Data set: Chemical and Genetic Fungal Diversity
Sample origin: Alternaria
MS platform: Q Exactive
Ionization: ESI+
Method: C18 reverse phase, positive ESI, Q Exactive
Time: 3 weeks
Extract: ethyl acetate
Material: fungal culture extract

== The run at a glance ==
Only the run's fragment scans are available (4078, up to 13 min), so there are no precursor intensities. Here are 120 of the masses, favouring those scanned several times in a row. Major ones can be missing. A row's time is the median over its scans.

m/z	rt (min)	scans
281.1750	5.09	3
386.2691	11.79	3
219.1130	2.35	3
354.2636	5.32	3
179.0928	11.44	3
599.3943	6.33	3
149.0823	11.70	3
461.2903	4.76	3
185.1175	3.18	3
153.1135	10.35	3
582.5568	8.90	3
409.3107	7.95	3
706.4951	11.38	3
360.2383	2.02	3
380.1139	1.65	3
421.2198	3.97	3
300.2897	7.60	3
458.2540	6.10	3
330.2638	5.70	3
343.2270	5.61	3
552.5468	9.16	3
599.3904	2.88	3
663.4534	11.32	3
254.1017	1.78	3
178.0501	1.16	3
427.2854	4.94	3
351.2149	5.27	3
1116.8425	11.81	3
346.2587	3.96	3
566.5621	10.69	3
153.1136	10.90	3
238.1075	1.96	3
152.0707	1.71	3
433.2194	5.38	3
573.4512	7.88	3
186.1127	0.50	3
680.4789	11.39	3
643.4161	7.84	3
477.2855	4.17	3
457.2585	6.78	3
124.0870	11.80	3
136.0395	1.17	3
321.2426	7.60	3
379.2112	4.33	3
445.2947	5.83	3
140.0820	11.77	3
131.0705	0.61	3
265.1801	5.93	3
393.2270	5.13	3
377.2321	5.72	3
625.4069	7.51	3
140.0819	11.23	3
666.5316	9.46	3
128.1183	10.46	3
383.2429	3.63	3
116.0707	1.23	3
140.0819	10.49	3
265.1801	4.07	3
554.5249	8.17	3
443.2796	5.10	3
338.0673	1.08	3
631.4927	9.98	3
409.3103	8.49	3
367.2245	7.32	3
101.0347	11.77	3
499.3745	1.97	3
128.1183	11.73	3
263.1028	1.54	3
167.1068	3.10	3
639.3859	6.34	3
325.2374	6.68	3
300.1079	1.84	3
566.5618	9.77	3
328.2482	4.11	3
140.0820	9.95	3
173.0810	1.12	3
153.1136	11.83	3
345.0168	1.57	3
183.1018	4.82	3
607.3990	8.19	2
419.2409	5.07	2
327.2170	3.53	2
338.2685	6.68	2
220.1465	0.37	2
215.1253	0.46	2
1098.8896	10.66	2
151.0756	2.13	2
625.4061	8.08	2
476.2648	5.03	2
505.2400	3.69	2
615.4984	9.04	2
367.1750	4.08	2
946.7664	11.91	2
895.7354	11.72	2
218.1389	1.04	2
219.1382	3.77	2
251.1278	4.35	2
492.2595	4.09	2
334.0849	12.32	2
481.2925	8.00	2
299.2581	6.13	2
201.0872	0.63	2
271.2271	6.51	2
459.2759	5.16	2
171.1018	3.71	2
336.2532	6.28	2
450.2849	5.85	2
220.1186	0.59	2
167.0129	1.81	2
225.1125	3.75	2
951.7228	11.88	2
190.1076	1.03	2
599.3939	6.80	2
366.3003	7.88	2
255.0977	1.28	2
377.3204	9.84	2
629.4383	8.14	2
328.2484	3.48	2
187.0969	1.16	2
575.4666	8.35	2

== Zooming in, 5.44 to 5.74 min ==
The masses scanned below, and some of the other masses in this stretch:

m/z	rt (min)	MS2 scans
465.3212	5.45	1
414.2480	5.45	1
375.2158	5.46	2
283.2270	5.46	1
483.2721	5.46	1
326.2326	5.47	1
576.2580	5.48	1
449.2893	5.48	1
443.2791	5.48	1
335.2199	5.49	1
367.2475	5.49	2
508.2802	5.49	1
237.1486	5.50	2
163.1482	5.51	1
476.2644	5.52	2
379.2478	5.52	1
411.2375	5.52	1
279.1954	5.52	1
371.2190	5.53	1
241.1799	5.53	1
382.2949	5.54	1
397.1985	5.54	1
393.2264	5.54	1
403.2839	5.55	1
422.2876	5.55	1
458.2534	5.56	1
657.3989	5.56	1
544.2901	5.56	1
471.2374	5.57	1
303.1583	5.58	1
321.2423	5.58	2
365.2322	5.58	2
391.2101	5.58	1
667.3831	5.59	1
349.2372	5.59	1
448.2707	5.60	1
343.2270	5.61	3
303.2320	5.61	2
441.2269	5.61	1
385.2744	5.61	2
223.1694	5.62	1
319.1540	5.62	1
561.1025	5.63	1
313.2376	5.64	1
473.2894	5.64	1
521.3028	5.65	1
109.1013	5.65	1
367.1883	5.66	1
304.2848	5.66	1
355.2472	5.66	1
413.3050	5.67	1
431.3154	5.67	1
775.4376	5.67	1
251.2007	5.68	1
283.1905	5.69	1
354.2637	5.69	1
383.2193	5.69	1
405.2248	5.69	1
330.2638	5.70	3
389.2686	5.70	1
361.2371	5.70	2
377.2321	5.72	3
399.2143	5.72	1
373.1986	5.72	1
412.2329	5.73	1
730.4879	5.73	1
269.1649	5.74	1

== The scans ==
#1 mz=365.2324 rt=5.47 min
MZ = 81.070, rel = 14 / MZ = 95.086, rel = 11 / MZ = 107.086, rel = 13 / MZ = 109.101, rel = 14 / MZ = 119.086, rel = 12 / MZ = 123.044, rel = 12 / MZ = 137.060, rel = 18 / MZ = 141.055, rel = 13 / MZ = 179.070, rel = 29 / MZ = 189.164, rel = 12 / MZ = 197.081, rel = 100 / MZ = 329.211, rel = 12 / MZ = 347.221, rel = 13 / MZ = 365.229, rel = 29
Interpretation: Composition C21H33O5+; not identified further.
Peak formulas, by exact mass: 81.070: C6H9+ | 95.086: C7H11+ | 107.086: C8H11+ | 109.101: C8H13+ | 119.086: C9H11+ | 123.044: C7H7O2+ | 137.060: C8H9O2+ | 141.055: C7H9O3+ | 179.070: C10H11O3+ | 189.164: C14H21+ | 197.081: C10H13O4+ | 329.211: C21H29O3+ (2 H2O lost) | 365.229: C21H33O5+ precursor

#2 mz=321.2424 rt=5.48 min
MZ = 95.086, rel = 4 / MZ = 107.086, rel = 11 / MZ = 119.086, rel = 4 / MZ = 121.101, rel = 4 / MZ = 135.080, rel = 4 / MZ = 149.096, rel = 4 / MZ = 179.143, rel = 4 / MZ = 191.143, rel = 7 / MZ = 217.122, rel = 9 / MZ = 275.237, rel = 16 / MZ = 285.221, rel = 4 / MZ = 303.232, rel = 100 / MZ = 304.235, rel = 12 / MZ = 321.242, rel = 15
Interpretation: Composition C20H33O3+; not identified further. May be an in-source fragment.
Peak formulas, by exact mass: 95.086: C7H11+ | 107.086: C8H11+ | 119.086: C9H11+ | 179.143: C12H19O+ | 191.143: C13H19O+ | 275.237: C19H31O+ (CH2O2 lost) | 285.221: C20H29O+ (2 H2O lost) | 303.232: C20H31O2+ (H2O lost) | 321.242: C20H33O3+ precursor

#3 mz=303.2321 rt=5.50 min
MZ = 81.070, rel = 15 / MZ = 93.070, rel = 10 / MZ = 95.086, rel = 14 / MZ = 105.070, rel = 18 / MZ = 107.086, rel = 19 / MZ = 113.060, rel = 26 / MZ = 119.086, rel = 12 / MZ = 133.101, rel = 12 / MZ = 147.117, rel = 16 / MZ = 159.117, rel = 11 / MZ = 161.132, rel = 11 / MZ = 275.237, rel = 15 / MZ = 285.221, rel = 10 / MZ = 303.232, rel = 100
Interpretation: Composition C20H31O2+; not identified further. May be an in-source fragment.
Peak formulas, by exact mass: 81.070: C6H9+ | 93.070: C7H9+ | 95.086: C7H11+ | 105.070: C8H9+ | 107.086: C8H11+ | 113.060: C6H9O2+ | 119.086: C9H11+ | 147.117: C11H15+ | 159.117: C12H15+ | 161.132: C12H17+ | 275.237: C19H31O+ (CO lost) | 285.221: C20H29O+ (H2O lost) | 303.232: C20H31O2+ precursor

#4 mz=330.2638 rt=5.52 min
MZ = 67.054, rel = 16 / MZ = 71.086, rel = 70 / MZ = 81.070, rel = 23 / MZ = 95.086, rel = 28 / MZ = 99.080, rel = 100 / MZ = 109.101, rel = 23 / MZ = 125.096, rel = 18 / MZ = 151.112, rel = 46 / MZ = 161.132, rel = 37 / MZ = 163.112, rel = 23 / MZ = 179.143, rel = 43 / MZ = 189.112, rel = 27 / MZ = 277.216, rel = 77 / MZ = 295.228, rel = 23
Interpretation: Composition C18H36NO4+; not identified further.
Peak formulas, by exact mass: 67.054: C5H7+ | 71.086: C5H11+ | 81.070: C6H9+ | 95.086: C7H11+ | 99.080: C6H11O+ | 109.101: C8H13+ | 125.096: C8H13O+ | 151.112: C10H15O+ | 161.132: C12H17+ | 163.112: C11H15O+ | 179.143: C12H19O+ | 189.112: C9H17O4+ | 277.216: C18H29O2+ (2 H2O + NH3 lost) | 295.228: C18H31O3+ (H2O + NH3 lost)

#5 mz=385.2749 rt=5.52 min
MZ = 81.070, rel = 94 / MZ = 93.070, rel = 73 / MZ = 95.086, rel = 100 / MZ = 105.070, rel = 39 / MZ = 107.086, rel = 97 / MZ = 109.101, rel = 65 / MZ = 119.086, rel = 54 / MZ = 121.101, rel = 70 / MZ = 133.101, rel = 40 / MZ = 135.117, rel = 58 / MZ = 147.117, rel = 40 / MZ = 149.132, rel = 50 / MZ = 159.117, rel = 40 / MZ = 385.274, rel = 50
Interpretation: Composition C25H37O3+; not identified further.
Peak formulas, by exact mass: 81.070: C6H9+ | 93.070: C7H9+ | 95.086: C7H11+ | 105.070: C8H9+ | 107.086: C8H11+ | 109.101: C8H13+ | 119.086: C9H11+ | 135.117: C10H15+ | 147.117: C11H15+ | 149.132: C11H17+ | 159.117: C12H15+ | 385.274: C25H37O3+ precursor

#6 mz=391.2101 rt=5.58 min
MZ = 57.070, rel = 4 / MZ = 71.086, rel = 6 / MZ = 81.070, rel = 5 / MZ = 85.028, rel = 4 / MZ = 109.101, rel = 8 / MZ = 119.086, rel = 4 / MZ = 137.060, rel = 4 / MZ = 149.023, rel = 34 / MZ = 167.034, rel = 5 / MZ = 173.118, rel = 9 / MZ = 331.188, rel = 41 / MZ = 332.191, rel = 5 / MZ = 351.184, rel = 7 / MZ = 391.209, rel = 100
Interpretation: C20H32NaO6+; most likely C20H32O6 as [M+Na]+. No structure assigned.
Peak formulas, by exact mass: 57.070: C4H9+ | 71.086: C5H11+ | 81.070: C6H9+ | 85.028: C4H5O2+ | 109.101: C8H13+ | 119.086: C9H11+ | 137.060: C8H9O2+ | 149.023: C8H5O3+ | 167.034: C8H7O4+ | 173.118: C9H17O3+ | 331.188: C18H28NaO4+ (C2H4O2 lost) | 391.209: C20H32NaO6+ precursor

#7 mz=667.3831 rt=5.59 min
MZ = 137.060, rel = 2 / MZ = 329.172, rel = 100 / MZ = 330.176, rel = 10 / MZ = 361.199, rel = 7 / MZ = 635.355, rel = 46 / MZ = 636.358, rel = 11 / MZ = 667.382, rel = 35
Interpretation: C37H56NaO9+; most likely C37H56O9 as [M+Na]+. No structure assigned.
Peak formulas, by exact mass: 329.172: C18H26NaO4+ | 361.199: C19H30NaO5+ | 635.355: C36H52NaO8+ (CH4O lost) | 667.382: C37H56NaO9+ precursor

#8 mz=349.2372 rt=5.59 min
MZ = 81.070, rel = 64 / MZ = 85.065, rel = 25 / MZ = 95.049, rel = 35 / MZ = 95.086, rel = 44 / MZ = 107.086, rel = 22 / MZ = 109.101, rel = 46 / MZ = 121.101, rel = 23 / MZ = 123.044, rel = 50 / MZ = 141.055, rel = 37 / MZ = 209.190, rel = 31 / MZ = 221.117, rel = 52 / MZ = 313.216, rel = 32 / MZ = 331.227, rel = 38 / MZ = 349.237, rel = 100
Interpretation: Composition C21H33O4+; not identified further.
Peak formulas, by exact mass: 81.070: C6H9+ | 85.065: C5H9O+ | 95.049: C6H7O+ | 95.086: C7H11+ | 107.086: C8H11+ | 109.101: C8H13+ | 123.044: C7H7O2+ | 141.055: C7H9O3+ | 209.190: C14H25O+ | 221.117: C13H17O3+ | 313.216: C21H29O2+ (2 H2O lost) | 331.227: C21H31O3+ (H2O lost) | 349.237: C21H33O4+ precursor

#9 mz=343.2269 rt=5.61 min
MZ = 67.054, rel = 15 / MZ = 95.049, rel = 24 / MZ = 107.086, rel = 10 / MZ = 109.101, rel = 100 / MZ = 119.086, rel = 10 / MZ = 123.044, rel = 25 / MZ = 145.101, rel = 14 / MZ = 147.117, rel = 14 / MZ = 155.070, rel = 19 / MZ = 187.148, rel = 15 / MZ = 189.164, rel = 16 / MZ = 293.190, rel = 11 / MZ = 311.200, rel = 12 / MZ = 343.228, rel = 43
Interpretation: Composition C22H31O3+; not identified further. Class: Prenol lipids.
Peak formulas, by exact mass: 67.054: C5H7+ | 95.049: C6H7O+ | 107.086: C8H11+ | 109.101: C8H13+ | 119.086: C9H11+ | 123.044: C7H7O2+ | 145.101: C11H13+ | 147.117: C11H15+ | 155.070: C8H11O3+ | 187.148: C14H19+ | 189.164: C14H21+ | 293.190: C21H25O+ | 311.200: C21H27O2+ (CH4O lost) | 343.228: C22H31O3+ precursor

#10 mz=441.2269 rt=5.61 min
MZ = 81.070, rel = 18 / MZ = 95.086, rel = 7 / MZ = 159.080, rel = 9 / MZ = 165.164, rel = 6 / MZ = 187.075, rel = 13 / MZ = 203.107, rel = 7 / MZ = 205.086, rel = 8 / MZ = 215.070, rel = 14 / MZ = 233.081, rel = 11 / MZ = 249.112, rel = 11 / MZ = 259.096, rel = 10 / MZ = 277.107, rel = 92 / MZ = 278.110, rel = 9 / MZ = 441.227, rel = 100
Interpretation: Composition C26H33O6+; not identified further.
Peak formulas, by exact mass: 81.070: C6H9+ | 95.086: C7H11+ | 159.080: C11H11O+ | 165.164: C12H21+ | 187.075: C12H11O2+ | 203.107: C13H15O2+ | 205.086: C12H13O3+ | 215.070: C13H11O3+ | 233.081: C13H13O4+ | 249.112: C14H17O4+ | 259.096: C15H15O4+ | 277.107: C15H17O5+ | 441.227: C26H33O6+ precursor

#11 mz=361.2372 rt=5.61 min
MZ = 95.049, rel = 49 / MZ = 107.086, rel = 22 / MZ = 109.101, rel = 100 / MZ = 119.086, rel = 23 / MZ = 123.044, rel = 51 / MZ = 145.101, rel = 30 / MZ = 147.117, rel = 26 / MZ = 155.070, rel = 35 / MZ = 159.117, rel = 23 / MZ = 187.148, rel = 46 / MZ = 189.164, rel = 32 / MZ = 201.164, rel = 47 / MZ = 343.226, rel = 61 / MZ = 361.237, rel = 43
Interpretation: Composition C22H33O4+; not identified further. Class: Prenol lipids.
Peak formulas, by exact mass: 95.049: C6H7O+ | 107.086: C8H11+ | 109.101: C8H13+ | 119.086: C9H11+ | 123.044: C7H7O2+ | 145.101: C11H13+ | 147.117: C11H15+ | 155.070: C8H11O3+ | 159.117: C12H15+ | 187.148: C14H19+ | 189.164: C14H21+ | 201.164: C15H21+ | 343.226: C22H31O3+ (H2O lost) | 361.237: C22H33O4+ precursor

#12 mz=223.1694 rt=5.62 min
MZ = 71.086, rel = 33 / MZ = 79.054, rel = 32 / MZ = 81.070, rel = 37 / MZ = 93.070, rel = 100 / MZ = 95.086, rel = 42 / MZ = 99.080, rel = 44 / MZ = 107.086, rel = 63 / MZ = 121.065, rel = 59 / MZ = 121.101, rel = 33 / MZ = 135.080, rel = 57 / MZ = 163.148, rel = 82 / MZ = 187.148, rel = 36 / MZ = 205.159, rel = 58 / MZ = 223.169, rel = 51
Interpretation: Composition C14H23O2+; not identified further.
Peak formulas, by exact mass: 71.086: C5H11+ | 79.054: C6H7+ | 81.070: C6H9+ | 93.070: C7H9+ | 95.086: C7H11+ | 99.080: C6H11O+ | 107.086: C8H11+ | 121.065: C8H9O+ | 135.080: C9H11O+ (C5H12O lost) | 163.148: C12H19+ (C2H4O2 lost) | 187.148: C14H19+ (2 H2O lost) | 205.159: C14H21O+ (H2O lost) | 223.169: C14H23O2+ precursor

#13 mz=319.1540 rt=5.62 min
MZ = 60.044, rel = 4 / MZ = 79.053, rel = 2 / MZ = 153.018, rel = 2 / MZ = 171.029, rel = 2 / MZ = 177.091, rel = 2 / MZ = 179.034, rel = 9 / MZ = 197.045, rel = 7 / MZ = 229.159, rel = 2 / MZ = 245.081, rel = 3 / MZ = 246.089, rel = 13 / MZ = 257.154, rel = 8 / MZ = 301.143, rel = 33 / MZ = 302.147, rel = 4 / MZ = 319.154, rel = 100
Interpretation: C18H23O5+; most likely C18H22O5 as [M+H]+. No structure assigned.
Peak formulas, by exact mass: 79.053: C6H7+ | 153.018: C7H5O4+ | 171.029: C7H7O5+ | 177.091: C11H13O2+ | 179.034: C9H7O4+ | 197.045: C9H9O5+ | 229.159: C16H21O+ (C2H2O4 lost) | 245.081: C14H13O4+ (C4H10O lost) | 246.089: C14H14O4+• | 257.154: C17H21O2+ (CH2O3 lost) | 301.143: C18H21O4+ (H2O lost) | 319.154: C18H23O5+ precursor

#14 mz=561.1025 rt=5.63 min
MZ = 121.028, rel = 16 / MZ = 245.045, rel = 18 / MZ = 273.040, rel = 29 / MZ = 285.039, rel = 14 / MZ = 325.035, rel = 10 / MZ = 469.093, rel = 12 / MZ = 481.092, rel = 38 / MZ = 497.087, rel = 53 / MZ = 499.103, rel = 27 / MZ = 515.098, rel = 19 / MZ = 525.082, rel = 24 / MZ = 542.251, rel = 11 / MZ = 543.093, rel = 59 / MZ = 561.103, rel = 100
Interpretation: Composition C29H21O12+; not identified further.
Peak formulas, by exact mass: 121.028: C7H5O2+ | 245.045: C13H9O5+ | 273.040: C14H9O6+ | 285.039: C15H9O6+ | 325.035: C17H9O7+ | 469.093: C27H17O8+ (C2H4O4 lost) | 481.092: C28H17O8+ (CH4O4 lost) | 497.087: C28H17O9+ (CH2O2 + H2O lost) | 499.103: C28H19O9+ (CH2O3 lost) | 515.098: C28H19O10+ (CH2O2 lost) | 525.082: C29H17O10+ (2 H2O lost) | 543.093: C29H19O11+ (H2O lost) | 561.103: C29H21O12+ precursor

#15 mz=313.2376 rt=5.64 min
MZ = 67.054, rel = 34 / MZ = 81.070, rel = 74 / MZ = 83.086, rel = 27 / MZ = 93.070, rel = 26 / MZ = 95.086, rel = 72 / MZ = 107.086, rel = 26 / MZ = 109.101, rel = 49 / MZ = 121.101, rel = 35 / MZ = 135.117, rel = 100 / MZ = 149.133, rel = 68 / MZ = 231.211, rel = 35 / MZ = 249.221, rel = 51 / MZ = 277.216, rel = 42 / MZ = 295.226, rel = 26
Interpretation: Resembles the [M+H-H2O]+ spectrum of FA 18:2;O3 (m/z 311.2217); the precursor differs by +H2. That gives C18H33O4+. Probably two more hydrogens (a reduced form); the site is not known. The link is tentative.
Peak formulas, by exact mass: 67.054: C5H7+ | 81.070: C6H9+ | 83.086: C6H11+ | 93.070: C7H9+ | 95.086: C7H11+ | 107.086: C8H11+ | 109.101: C8H13+ | 135.117: C10H15+ | 149.133: C11H17+ | 231.211: C17H27+ | 277.216: C18H29O2+ (2 H2O lost) | 295.226: C18H31O3+ (H2O lost)

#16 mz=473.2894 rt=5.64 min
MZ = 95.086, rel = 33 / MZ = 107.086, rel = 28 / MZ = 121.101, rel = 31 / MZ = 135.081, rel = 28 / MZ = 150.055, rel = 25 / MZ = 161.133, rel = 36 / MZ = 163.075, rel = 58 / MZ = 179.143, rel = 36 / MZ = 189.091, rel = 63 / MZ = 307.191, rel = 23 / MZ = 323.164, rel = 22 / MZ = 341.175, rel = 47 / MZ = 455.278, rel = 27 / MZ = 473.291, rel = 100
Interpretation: Composition C28H41O6+; not identified further.
Peak formulas, by exact mass: 95.086: C7H11+ | 107.086: C8H11+ | 135.081: C9H11O+ | 161.133: C12H17+ | 163.075: C10H11O2+ | 179.143: C12H19O+ | 189.091: C12H13O2+ | 307.191: C18H27O4+ | 341.175: C21H25O4+ | 455.278: C28H39O5+ (H2O lost) | 473.291: C28H41O6+ precursor

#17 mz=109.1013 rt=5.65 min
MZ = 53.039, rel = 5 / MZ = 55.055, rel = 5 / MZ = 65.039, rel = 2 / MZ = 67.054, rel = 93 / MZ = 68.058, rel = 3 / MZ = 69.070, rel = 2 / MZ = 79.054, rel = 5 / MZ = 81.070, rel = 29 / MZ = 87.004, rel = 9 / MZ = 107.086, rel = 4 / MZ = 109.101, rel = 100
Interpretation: Composition C8H13+; not identified further.
Peak formulas, by exact mass: 53.039: C4H5+ (C4H8 lost) | 55.055: C4H7+ (C4H6 lost) | 67.054: C5H7+ (C3H6 lost) | 79.054: C6H7+ (C2H6 lost) | 81.070: C6H9+ (C2H4 lost) | 109.101: C8H13+ precursor

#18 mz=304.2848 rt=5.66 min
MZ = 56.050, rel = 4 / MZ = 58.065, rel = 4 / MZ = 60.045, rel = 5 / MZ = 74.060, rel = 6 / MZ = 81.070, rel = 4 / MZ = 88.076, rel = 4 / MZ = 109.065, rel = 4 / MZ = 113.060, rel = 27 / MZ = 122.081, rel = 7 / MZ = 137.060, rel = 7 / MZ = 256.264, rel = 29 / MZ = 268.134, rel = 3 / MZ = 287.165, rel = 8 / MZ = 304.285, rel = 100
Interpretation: Composition C17H38NO3+; not identified further.
Peak formulas, by exact mass: 56.050: C3H6N+ | 58.065: C3H8N+ | 60.045: C2H6NO+ | 74.060: C3H8NO+ | 81.070: C6H9+ | 88.076: C4H10NO+ | 109.065: C7H9O+ | 113.060: C6H9O2+ | 122.081: C4H12NO3+ | 256.264: C16H34NO+ (CH4O2 lost) | 304.285: C17H38NO3+ precursor

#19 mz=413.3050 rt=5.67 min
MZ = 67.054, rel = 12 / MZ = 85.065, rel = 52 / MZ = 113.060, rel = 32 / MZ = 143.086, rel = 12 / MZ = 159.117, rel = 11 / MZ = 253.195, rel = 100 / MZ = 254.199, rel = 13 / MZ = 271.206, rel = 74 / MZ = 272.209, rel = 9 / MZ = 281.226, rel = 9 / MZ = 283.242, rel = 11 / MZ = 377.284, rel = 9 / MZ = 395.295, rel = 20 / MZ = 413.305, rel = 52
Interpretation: Composition C27H41O3+; not identified further.
Peak formulas, by exact mass: 67.054: C5H7+ | 85.065: C5H9O+ | 113.060: C6H9O2+ | 143.086: C11H11+ | 159.117: C12H15+ | 253.195: C19H25+ | 271.206: C19H27O+ | 281.226: C21H29+ | 283.242: C21H31+ | 377.284: C27H37O+ (2 H2O lost) | 395.295: C27H39O2+ (H2O lost) | 413.305: C27H41O3+ precursor

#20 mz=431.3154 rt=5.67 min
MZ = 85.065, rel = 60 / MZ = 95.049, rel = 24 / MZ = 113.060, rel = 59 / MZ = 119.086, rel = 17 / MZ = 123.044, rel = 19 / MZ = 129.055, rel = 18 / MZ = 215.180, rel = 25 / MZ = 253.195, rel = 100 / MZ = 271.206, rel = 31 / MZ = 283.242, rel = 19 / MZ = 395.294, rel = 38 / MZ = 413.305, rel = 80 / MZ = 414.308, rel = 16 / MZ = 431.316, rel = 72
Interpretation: Ion formula probably C27H43O4+. Class: Steroids and steroid derivatives.
Peak formulas, by exact mass: 85.065: C5H9O+ | 95.049: C6H7O+ | 113.060: C6H9O2+ | 119.086: C9H11+ | 123.044: C7H7O2+ | 129.055: C6H9O3+ | 215.180: C16H23+ | 253.195: C19H25+ | 271.206: C19H27O+ | 283.242: C21H31+ | 395.294: C27H39O2+ (2 H2O lost) | 413.305: C27H41O3+ (H2O lost) | 431.316: C27H43O4+ precursor

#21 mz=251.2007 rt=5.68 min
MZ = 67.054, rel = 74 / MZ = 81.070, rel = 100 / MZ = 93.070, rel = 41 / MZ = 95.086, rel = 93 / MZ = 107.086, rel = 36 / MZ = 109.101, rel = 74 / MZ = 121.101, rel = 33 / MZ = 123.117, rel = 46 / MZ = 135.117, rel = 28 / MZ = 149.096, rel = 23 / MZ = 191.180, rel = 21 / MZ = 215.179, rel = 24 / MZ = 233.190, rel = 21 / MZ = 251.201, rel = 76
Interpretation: Composition C16H27O2+; not identified further.
Peak formulas, by exact mass: 67.054: C5H7+ | 81.070: C6H9+ | 93.070: C7H9+ | 95.086: C7H11+ | 107.086: C8H11+ | 109.101: C8H13+ | 123.117: C9H15+ | 135.117: C10H15+ | 149.096: C10H13O+ | 191.180: C14H23+ (C2H4O2 lost) | 215.179: C16H23+ (2 H2O lost) | 233.190: C16H25O+ (H2O lost) | 251.201: C16H27O2+ precursor

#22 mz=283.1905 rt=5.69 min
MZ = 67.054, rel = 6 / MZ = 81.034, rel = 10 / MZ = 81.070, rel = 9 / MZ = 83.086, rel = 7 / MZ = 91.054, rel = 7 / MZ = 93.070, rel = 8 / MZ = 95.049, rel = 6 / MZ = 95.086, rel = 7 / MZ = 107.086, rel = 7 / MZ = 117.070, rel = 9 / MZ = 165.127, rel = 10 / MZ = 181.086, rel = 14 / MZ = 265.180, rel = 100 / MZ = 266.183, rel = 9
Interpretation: C16H27O4+; most likely C16H26O4 as [M+H]+. No structure assigned.
Peak formulas, by exact mass: 67.054: C5H7+ | 81.034: C5H5O+ | 81.070: C6H9+ | 83.086: C6H11+ | 91.054: C7H7+ | 93.070: C7H9+ | 95.049: C6H7O+ | 95.086: C7H11+ | 107.086: C8H11+ | 117.070: C9H9+ | 165.127: C11H17O+ | 181.086: C10H13O3+ | 265.180: C16H25O3+ (H2O lost)

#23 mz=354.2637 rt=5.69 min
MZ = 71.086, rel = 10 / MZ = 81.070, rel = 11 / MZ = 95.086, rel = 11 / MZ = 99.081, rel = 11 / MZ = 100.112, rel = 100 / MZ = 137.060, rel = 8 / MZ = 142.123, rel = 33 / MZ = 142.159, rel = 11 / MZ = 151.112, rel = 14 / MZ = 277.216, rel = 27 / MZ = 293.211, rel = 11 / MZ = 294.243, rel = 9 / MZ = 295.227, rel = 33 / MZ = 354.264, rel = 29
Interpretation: Composition C20H36NO4+; not identified further.
Peak formulas, by exact mass: 71.086: C5H11+ | 81.070: C6H9+ | 95.086: C7H11+ | 99.081: C6H11O+ | 100.112: C6H14N+ | 137.060: C8H9O2+ | 142.123: C8H16NO+ | 142.159: C9H20N+ | 151.112: C10H15O+ | 277.216: C18H29O2+ (C2H7NO2 lost) | 293.211: C18H29O3+ (C2H7NO lost) | 294.243: C18H32NO2+ (C2H4O2 lost) | 295.227: C18H31O3+ (C2H5NO lost) | 354.264: C20H36NO4+ precursor

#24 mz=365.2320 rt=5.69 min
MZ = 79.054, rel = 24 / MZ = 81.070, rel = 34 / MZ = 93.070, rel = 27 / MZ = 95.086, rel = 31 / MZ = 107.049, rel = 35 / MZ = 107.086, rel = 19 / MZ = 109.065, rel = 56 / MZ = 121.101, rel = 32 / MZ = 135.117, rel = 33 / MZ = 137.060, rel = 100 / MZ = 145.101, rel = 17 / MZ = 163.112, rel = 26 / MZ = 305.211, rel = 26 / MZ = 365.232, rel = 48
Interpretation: Composition C21H33O5+; not identified further.
Peak formulas, by exact mass: 79.054: C6H7+ | 81.070: C6H9+ | 93.070: C7H9+ | 95.086: C7H11+ | 107.049: C7H7O+ | 107.086: C8H11+ | 109.065: C7H9O+ | 135.117: C10H15+ | 137.060: C8H9O2+ | 145.101: C11H13+ | 163.112: C11H15O+ | 305.211: C19H29O3+ (C2H4O2 lost) | 365.232: C21H33O5+ precursor

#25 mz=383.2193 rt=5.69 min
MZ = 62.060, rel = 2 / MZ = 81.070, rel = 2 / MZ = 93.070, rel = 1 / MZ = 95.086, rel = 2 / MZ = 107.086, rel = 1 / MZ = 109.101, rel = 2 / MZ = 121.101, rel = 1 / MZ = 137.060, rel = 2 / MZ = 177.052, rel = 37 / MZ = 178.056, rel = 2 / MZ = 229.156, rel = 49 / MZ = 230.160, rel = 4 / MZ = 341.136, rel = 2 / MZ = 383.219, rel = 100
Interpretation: C22H32NaO4+; most likely C22H32O4 as [M+Na]+. No structure assigned.
Peak formulas, by exact mass: 81.070: C6H9+ | 109.101: C8H13+ | 177.052: C8H10NaO3+ | 229.156: C14H22NaO+ | 383.219: C22H32NaO4+ precursor

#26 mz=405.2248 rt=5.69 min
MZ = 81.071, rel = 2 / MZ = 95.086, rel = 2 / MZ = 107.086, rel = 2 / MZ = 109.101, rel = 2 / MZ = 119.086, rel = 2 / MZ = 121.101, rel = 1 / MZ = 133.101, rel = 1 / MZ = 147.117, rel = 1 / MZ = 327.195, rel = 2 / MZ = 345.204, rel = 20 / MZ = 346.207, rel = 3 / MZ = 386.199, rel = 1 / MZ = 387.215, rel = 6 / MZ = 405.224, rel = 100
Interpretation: C21H34NaO6+; most likely C21H34O6 as [M+Na]+. No structure assigned. Class: Prenol lipids.
Peak formulas, by exact mass: 95.086: C7H11+ | 107.086: C8H11+ | 109.101: C8H13+ | 119.086: C9H11+ | 147.117: C11H15+ | 327.195: C21H27O3+ | 345.204: C19H30NaO4+ (C2H4O2 lost) | 387.215: C21H32NaO5+ (H2O lost) | 405.224: C21H34NaO6+ precursor

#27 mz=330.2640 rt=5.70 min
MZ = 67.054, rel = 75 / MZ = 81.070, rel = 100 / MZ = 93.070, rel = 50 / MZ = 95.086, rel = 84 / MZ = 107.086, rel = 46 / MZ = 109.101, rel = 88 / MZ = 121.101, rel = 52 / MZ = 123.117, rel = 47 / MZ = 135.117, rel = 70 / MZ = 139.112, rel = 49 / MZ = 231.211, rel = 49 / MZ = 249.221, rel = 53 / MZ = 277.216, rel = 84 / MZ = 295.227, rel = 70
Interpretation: C18H36NO4+; most likely C18H32O4 as [M+NH4]+. No structure assigned.
Peak formulas, by exact mass: 67.054: C5H7+ | 81.070: C6H9+ | 93.070: C7H9+ | 95.086: C7H11+ | 107.086: C8H11+ | 109.101: C8H13+ | 123.117: C9H15+ | 135.117: C10H15+ | 139.112: C9H15O+ | 231.211: C17H27+ | 249.221: C17H29O+ | 277.216: C18H29O2+ (2 H2O + NH3 lost) | 295.227: C18H31O3+ (H2O + NH3 lost)

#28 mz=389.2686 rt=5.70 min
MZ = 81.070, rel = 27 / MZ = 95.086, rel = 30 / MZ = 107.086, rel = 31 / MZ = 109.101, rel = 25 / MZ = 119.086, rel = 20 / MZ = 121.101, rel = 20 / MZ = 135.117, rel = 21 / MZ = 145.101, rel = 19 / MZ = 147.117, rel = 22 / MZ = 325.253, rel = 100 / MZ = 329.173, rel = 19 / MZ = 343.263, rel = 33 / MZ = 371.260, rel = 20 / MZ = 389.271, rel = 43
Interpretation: Composition C24H37O4+; not identified further.
Peak formulas, by exact mass: 81.070: C6H9+ | 95.086: C7H11+ | 107.086: C8H11+ | 109.101: C8H13+ | 119.086: C9H11+ | 135.117: C10H15+ | 145.101: C11H13+ | 147.117: C11H15+ | 325.253: C23H33O+ (CH2O2 + H2O lost) | 343.263: C23H35O2+ (CH2O2 lost) | 371.260: C24H35O3+ (H2O lost) | 389.271: C24H37O4+ precursor

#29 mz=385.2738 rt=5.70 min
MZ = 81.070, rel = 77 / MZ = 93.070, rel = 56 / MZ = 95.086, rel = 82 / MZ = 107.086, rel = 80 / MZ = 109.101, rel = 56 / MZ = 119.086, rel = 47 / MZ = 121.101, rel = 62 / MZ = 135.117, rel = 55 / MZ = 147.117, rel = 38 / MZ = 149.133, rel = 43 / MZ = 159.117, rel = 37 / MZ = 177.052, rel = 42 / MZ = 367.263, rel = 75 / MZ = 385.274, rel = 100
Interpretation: Neutral formula C25H38O4 ([M+H-H2O]+); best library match terpestacin, SMILES CC1=CCC2(C)C(=O)C(O)=C(C(C)CO)C2CC=C(C)C(O)CCC(C)=CCC1.
Peak formulas, by exact mass: 81.070: C6H9+ | 93.070: C7H9+ | 95.086: C7H11+ | 107.086: C8H11+ | 109.101: C8H13+ | 119.086: C9H11+ | 135.117: C10H15+ | 147.117: C11H15+ | 149.133: C11H17+ | 159.117: C12H15+ | 367.263: C25H35O2+ (H2O lost) | 385.274: C25H37O3+ precursor

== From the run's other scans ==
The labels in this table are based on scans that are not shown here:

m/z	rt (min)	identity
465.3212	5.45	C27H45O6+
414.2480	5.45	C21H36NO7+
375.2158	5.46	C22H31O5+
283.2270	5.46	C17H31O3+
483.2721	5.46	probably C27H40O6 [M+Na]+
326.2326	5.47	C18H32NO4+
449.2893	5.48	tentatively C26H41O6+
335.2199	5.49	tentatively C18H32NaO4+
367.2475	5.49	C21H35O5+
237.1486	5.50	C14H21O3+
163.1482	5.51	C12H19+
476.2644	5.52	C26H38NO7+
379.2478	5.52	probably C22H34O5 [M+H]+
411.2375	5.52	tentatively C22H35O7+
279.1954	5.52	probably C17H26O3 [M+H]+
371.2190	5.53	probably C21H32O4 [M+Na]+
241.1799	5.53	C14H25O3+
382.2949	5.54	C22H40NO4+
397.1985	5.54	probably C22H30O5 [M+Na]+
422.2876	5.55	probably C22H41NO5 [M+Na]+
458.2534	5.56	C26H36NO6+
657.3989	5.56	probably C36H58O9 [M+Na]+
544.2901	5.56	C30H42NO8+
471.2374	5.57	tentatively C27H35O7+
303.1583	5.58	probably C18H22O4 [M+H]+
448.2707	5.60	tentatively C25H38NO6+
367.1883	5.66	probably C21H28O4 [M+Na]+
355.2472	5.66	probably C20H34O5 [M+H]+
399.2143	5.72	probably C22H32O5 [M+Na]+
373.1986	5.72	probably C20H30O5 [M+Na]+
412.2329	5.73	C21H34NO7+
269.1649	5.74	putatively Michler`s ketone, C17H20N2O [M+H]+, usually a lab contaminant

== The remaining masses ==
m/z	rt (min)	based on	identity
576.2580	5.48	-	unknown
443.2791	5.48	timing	probably [M+H-H2O]+ of the molecule that gives 483.2721 (C27H40O6)
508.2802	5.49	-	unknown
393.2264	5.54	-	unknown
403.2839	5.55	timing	probably [M+H]+ of the molecule that gives 385.2744 (putatively terpestacin)
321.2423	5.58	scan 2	C20H33O3+
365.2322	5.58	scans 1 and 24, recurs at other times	C21H33O5+ (perhaps background, or a peak's tail)
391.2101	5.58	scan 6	probably C20H32O6 [M+Na]+
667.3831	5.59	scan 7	probably C37H56O9 [M+Na]+
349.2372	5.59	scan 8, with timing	probably [M+H]+ of the molecule that gives 371.2190 (C21H32O4)
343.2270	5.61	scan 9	C22H31O3+
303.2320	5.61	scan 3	C20H31O2+
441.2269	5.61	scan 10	C26H33O6+
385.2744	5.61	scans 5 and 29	putatively terpestacin, C25H38O4 [M+H-H2O]+
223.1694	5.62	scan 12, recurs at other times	C14H23O2+ (perhaps background, or a peak's tail)
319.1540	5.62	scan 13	probably C18H22O5 [M+H]+
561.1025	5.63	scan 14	C29H21O12+
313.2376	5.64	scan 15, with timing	probably [M+H]+ of the molecule that gives 330.2638 (C18H32O4)
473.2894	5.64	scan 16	C28H41O6+
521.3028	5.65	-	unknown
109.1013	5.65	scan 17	C8H13+
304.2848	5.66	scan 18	C17H38NO3+
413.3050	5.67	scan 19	C27H41O3+
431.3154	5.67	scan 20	tentatively C27H43O4+
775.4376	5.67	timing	probably [2M+Na]+ of the molecule that gives 399.2143 (C22H32O5)
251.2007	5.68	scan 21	C16H27O2+
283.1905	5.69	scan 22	probably C16H26O4 [M+H]+
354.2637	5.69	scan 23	C20H36NO4+
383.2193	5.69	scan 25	probably C22H32O4 [M+Na]+
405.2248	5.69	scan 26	probably C21H34O6 [M+Na]+
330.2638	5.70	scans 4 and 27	probably C18H32O4 [M+NH4]+
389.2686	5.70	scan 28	C24H37O4+
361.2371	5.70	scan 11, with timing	probably [M+H]+ of the molecule that gives 383.2193 (C22H32O4)
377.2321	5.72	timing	probably [M+H]+ of the molecule that gives 399.2143 (C22H32O5)
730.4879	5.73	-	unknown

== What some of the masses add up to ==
- At 5.46 min, 2 masses probably come from one molecule, C27H40O6: 483.2721 [M+Na]+ and 443.2791 [M+H-H2O]+.
- At 5.53 min, 2 masses probably come from one molecule, C21H32O4: 371.2190 [M+Na]+ and 349.2372 [M+H]+.
- At 5.61 min, 2 masses probably come from one molecule, putatively terpestacin (C25H38O4): 385.2744 [M+H-H2O]+ and 403.2839 [M+H]+.
- At 5.69 min, 2 masses probably come from one molecule, C22H32O4: 383.2193 [M+Na]+ and 361.2371 [M+H]+.
- At 5.70 min, 2 masses probably come from one molecule, C18H32O4: 330.2638 [M+NH4]+ and 313.2376 [M+H]+.
- At 5.72 min, 3 masses probably come from one molecule, C22H32O5: 399.2143 [M+Na]+, 377.2321 [M+H]+ and 775.4376 [2M+Na]+.